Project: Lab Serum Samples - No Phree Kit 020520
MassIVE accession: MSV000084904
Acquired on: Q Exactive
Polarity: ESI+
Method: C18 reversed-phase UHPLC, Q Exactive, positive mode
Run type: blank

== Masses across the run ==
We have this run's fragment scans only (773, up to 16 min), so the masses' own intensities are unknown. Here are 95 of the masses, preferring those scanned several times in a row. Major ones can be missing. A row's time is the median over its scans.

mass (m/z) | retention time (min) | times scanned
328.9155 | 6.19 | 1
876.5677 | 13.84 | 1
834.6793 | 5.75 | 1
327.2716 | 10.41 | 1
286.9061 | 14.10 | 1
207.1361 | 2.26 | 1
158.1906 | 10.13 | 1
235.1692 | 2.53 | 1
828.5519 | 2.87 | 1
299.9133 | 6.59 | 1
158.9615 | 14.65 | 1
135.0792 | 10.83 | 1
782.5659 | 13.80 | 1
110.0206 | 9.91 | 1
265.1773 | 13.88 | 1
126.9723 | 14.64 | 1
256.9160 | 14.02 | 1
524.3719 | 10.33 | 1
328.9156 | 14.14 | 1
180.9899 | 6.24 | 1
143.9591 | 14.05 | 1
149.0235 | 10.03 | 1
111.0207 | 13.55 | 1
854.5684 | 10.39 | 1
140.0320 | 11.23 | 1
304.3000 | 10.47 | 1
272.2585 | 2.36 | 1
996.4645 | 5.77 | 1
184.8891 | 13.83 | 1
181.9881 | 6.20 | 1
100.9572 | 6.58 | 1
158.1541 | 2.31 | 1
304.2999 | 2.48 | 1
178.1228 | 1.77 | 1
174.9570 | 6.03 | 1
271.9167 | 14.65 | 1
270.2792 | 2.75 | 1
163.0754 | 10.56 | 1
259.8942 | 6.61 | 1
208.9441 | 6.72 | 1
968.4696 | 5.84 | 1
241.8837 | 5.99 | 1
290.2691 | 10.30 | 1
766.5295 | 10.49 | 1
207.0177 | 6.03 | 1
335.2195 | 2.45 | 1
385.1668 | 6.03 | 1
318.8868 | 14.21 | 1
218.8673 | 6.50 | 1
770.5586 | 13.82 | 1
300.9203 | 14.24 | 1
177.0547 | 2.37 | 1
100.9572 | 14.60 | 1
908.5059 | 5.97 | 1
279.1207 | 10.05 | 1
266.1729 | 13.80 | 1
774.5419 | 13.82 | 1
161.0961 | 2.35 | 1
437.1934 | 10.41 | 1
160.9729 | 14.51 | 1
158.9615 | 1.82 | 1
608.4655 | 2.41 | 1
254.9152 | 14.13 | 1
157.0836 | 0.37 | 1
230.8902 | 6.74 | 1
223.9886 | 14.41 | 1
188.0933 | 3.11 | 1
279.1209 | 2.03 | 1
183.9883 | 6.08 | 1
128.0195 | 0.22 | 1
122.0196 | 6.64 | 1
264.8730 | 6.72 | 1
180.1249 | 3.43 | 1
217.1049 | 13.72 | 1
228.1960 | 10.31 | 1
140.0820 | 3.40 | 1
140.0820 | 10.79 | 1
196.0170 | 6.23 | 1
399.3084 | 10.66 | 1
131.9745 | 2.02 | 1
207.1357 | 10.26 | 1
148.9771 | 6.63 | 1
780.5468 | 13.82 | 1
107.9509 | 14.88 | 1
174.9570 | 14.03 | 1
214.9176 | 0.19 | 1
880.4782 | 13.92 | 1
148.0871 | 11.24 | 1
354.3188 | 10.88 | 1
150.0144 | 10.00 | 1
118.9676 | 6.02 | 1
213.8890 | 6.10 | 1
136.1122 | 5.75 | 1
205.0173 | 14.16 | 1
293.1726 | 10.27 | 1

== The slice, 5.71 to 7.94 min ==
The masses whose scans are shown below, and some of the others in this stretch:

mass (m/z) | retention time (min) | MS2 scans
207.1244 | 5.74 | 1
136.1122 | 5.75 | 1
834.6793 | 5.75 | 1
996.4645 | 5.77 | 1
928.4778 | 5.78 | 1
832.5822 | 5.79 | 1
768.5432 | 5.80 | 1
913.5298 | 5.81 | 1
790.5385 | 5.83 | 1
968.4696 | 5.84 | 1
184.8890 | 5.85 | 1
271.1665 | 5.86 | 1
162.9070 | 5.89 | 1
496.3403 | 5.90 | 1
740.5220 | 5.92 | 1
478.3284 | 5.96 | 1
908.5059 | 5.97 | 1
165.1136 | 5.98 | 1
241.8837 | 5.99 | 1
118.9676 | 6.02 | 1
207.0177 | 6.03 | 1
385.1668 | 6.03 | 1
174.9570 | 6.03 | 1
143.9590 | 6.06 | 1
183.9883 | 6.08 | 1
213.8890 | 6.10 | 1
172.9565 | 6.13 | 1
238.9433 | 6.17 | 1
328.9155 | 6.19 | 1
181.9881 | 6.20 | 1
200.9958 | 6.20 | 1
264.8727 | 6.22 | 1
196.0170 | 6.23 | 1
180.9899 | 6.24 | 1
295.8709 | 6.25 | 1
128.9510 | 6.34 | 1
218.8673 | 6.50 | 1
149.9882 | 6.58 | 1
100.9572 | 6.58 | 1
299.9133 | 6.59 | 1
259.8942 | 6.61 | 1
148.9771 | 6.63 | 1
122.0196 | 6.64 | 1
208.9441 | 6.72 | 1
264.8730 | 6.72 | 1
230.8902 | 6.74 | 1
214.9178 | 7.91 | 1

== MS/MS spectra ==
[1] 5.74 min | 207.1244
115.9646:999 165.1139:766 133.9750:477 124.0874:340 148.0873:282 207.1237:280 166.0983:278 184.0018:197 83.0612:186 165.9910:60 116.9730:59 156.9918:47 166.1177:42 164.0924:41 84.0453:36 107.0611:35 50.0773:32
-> Composition C10H15N4O+; not identified further. (p = 0.95).
Peak formulas, by exact mass: m/z 207.1237 C10H15N4O+ (precursor); m/z 166.0983 C8H12N3O+ (loss of C2H3N); m/z 165.1139 C8H13N4+ (loss of C2H2O); m/z 148.0873 C8H10N3+ (loss of C2H5NO); m/z 124.0874 C6H10N3+ (loss of C4H5NO); m/z 83.0612 C4H7N2+

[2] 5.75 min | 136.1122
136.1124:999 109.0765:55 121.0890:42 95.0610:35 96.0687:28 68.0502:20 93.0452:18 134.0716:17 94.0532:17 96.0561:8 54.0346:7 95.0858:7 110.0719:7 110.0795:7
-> Best ion formula, uncertain: C9H14N+.

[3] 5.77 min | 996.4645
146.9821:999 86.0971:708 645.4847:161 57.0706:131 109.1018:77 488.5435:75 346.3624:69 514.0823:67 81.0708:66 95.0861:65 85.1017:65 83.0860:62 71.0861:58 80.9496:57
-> Small ions: 109.1018 C8H13+, 95.0861 C7H11+, 86.0971 C5H12N+, 85.1017 C6H13+, 83.0860 C6H11+, 81.0708 C6H9+, 71.0861 C5H11+, 57.0706 C4H9+. Commonly read as 86.0971 (leucine or isoleucine immonium), though other structures fit.

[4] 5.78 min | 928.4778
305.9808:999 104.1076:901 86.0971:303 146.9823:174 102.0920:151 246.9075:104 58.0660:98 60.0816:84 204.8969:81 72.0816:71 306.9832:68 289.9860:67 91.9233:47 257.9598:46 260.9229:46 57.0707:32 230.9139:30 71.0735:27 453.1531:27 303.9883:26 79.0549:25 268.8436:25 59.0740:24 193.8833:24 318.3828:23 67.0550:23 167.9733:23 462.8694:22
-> Small ions: 104.1076 C5H14NO+, 102.0920 C5H12NO+, 86.0971 C5H12N+, 72.0816 C4H10N+, 60.0816 C3H10N+, 58.0660 C3H8N+. Commonly read as 104.1076 (choline), 86.0971 (leucine or isoleucine immonium), though other structures fit.

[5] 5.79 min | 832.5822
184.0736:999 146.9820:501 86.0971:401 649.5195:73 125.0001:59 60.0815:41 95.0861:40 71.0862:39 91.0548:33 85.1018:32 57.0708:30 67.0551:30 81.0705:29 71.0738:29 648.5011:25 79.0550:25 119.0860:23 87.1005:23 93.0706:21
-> Best ion formula, uncertain: C46H84NNaO8P+. (p = 0.81). Class: Glycerophospholipids.
Peak formulas, by exact mass: m/z 146.9820 C2H5NaO4P+; m/z 86.0971 C5H12N+; m/z 60.0815 C3H10N+

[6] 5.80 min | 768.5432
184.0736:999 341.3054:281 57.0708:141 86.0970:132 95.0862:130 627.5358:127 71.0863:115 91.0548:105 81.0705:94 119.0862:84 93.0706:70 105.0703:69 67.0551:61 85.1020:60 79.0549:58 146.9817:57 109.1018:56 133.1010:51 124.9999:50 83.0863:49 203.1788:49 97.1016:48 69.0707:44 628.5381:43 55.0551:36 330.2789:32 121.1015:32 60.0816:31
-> Small ions: 119.0862 C9H11+, 109.1018 C8H13+, 105.0703 C8H9+, 95.0862 C7H11+, 93.0706 C7H9+, 91.0548 C7H7+, 86.0970 C5H12N+, 85.1020 C6H13+, 81.0705 C6H9+, 79.0549 C6H7+, 71.0863 C5H11+, 67.0551 C5H7+.

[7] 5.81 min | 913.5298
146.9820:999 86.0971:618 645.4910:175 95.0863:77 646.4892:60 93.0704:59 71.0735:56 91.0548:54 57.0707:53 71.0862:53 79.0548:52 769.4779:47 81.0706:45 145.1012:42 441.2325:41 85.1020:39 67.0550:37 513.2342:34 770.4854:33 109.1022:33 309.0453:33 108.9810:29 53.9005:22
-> Small ions: 95.0863 C7H11+, 93.0704 C7H9+, 91.0548 C7H7+, 86.0971 C5H12N+, 79.0548 C6H7+, 71.0862 C5H11+, 57.0707 C4H9+. Commonly read as 86.0971 (leucine or isoleucine immonium), though other structures fit.

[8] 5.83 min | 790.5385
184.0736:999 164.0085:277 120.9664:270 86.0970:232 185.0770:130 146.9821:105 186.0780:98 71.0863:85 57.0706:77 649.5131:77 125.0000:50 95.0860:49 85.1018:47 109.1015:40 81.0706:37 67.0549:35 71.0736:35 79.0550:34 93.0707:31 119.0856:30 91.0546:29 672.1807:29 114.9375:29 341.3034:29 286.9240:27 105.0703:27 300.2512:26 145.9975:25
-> Best ion formula, uncertain: C43H78NNaO8P+. (p = 0.77).
Peak formulas, by exact mass: m/z 164.0085 C2H8NNaO4P+; m/z 146.9821 C2H5NaO4P+; m/z 109.1015 C8H13+; m/z 95.0860 C7H11+; m/z 86.0970 C5H12N+; m/z 85.1018 C6H13+; m/z 71.0863 C5H11+; m/z 57.0706 C4H9+

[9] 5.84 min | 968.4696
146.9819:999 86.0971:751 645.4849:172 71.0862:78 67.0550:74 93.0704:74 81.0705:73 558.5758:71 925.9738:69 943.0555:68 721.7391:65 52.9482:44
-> Small ions: 93.0704 C7H9+, 86.0971 C5H12N+, 81.0705 C6H9+, 71.0862 C5H11+, 67.0550 C5H7+. Commonly read as 86.0971 (leucine or isoleucine immonium), though other structures fit.

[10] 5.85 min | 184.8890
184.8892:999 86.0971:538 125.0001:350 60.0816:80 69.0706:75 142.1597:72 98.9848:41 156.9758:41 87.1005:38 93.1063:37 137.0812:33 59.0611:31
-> Not annotated.

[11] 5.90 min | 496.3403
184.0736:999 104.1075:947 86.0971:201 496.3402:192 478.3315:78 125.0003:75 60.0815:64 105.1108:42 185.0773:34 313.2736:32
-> Level 3: LPC 16:0 | C24H50NO7P | [M+H]+.
Peak formulas, by exact mass: m/z 496.3402 C24H51NO7P+ (precursor); m/z 478.3315 C24H49NO6P+ (loss of H2O); m/z 184.0736 C5H15NO4P+; m/z 125.0003 C2H6O4P+; m/z 104.1075 C5H14NO+; m/z 86.0971 C5H12N+; m/z 60.0815 C3H10N+

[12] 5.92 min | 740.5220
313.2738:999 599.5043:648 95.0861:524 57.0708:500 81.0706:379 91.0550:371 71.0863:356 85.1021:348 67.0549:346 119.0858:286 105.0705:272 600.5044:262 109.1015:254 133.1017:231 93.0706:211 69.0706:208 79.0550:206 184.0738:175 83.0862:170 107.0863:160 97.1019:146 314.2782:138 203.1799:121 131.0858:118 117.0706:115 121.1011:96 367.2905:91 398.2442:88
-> Composition C41H75NO8P+; not identified further. (p = 1.00). Class: Glycerophospholipids.
Peak formulas, by exact mass: m/z 203.1799 C15H23+; m/z 184.0738 C5H15NO4P+; m/z 133.1017 C10H13+; m/z 131.0858 C10H11+; m/z 121.1011 C9H13+; m/z 119.0858 C9H11+; m/z 117.0706 C9H9+; m/z 109.1015 C8H13+; m/z 107.0863 C8H11+; m/z 105.0705 C8H9+; m/z 97.1019 C7H13+; m/z 95.0861 C7H11+; m/z 93.0706 C7H9+; m/z 91.0550 C7H7+; m/z 85.1021 C6H13+; m/z 83.0862 C6H11+; m/z 81.0706 C6H9+; m/z 79.0550 C6H7+; m/z 71.0863 C5H11+; m/z 69.0706 C5H9+; m/z 67.0549 C5H7+; m/z 57.0708 C4H9+

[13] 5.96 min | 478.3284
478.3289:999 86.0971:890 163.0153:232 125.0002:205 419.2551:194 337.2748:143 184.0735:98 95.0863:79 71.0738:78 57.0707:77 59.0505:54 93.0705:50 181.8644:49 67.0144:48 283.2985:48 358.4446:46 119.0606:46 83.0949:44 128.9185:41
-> Elutes with scan 11, and together they fit one molecule, C24H50NO7P, as [M+H]+ there and [M+H-H2O]+ here. Going by this scan only: Small ions: 119.0606 C7H7N2+, 95.0863 C7H11+, 93.0705 C7H9+, 86.0971 C5H12N+, 57.0707 C4H9+. Candidate ion formulas, none certain: C26H44N3O5+, score 0.20.

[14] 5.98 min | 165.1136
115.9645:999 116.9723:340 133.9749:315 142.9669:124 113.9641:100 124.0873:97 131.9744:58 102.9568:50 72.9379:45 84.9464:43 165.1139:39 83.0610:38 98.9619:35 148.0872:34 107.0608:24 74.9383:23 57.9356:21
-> Best ion formula, uncertain: C8H13N4+. May be an in-source fragment. Some main peaks are unassigned, so the spectrum may be mixed.

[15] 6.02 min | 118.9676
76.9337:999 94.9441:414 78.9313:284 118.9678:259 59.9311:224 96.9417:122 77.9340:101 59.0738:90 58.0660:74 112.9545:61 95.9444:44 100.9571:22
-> Reads as inorganic or metal-containing ion. (p = 0.80)

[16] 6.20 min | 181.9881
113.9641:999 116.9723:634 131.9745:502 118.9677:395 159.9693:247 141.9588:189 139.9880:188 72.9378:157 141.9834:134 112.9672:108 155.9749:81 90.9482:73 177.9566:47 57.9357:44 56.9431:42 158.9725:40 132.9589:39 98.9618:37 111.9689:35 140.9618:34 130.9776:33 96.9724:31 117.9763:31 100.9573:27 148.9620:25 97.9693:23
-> Reads as inorganic or metal-containing ion. (p = 0.80)

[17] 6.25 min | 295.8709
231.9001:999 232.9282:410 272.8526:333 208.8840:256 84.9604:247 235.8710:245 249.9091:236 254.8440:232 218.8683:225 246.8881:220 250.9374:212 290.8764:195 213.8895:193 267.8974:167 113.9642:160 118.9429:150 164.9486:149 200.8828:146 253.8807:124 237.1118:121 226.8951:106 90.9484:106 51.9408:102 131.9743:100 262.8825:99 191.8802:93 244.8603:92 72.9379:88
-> Reads as inorganic or metal-containing ion. (p = 0.65)

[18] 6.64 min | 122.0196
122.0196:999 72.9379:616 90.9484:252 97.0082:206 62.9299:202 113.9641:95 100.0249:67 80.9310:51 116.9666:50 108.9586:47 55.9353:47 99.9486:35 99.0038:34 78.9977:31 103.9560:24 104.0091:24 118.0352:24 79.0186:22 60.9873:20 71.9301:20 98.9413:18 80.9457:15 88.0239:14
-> Reads as inorganic or metal-containing ion. (p = 0.80)

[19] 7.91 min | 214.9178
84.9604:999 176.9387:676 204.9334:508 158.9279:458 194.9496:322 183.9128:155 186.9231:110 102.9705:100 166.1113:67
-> Reads as inorganic or metal-containing ion. (p = 0.80)

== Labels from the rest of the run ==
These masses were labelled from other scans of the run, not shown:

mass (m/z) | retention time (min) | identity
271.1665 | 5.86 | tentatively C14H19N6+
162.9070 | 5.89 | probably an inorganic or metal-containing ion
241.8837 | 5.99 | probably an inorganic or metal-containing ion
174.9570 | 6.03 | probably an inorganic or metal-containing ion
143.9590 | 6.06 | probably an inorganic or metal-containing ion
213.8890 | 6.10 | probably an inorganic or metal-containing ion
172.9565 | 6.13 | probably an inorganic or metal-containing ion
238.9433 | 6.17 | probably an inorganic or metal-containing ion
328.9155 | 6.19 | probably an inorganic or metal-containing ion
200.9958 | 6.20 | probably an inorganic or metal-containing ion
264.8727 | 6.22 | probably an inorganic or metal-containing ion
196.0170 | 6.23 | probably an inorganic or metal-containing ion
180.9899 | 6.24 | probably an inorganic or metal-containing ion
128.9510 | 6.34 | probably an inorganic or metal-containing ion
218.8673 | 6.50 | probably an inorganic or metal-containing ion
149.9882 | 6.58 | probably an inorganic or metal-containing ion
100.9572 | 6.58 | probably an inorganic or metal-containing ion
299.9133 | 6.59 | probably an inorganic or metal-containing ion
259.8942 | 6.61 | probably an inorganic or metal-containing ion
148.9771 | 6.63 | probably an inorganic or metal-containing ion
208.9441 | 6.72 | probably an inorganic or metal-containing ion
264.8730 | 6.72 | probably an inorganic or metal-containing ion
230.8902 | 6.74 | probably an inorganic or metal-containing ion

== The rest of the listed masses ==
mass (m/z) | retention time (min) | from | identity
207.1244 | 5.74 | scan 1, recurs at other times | C10H15N4O+ (perhaps background, or a peak's tail)
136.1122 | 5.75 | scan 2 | tentatively C9H14N+
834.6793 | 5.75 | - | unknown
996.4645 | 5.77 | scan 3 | unknown
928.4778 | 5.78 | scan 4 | unknown
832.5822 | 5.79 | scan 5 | tentatively C46H84NNaO8P+
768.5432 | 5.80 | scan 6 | unknown
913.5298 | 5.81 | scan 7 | unknown
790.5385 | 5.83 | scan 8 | tentatively C43H78NNaO8P+
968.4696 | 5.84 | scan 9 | unknown
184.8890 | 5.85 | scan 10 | unknown
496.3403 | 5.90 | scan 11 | LPC 16:0, C24H50NO7P [M+H]+
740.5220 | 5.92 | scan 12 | C41H75NO8P+
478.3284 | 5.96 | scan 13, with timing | probably [M+H-H2O]+ of the molecule that gives 496.3403 (LPC 16:0)
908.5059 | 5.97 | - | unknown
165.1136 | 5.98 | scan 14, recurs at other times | tentatively C8H13N4+ (the spectrum may be mixed) (perhaps background, or a peak's tail)
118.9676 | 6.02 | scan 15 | probably an inorganic or metal-containing ion
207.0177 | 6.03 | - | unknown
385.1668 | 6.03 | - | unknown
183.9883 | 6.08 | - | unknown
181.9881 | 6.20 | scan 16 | probably an inorganic or metal-containing ion
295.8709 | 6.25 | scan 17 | probably an inorganic or metal-containing ion
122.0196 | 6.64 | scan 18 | probably an inorganic or metal-containing ion
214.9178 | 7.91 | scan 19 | probably an inorganic or metal-containing ion

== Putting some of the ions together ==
- At 5.90 min, 2 masses probably come from one molecule, LPC 16:0 (C24H50NO7P): 496.3403 [M+H]+ and 478.3284 [M+H-H2O]+.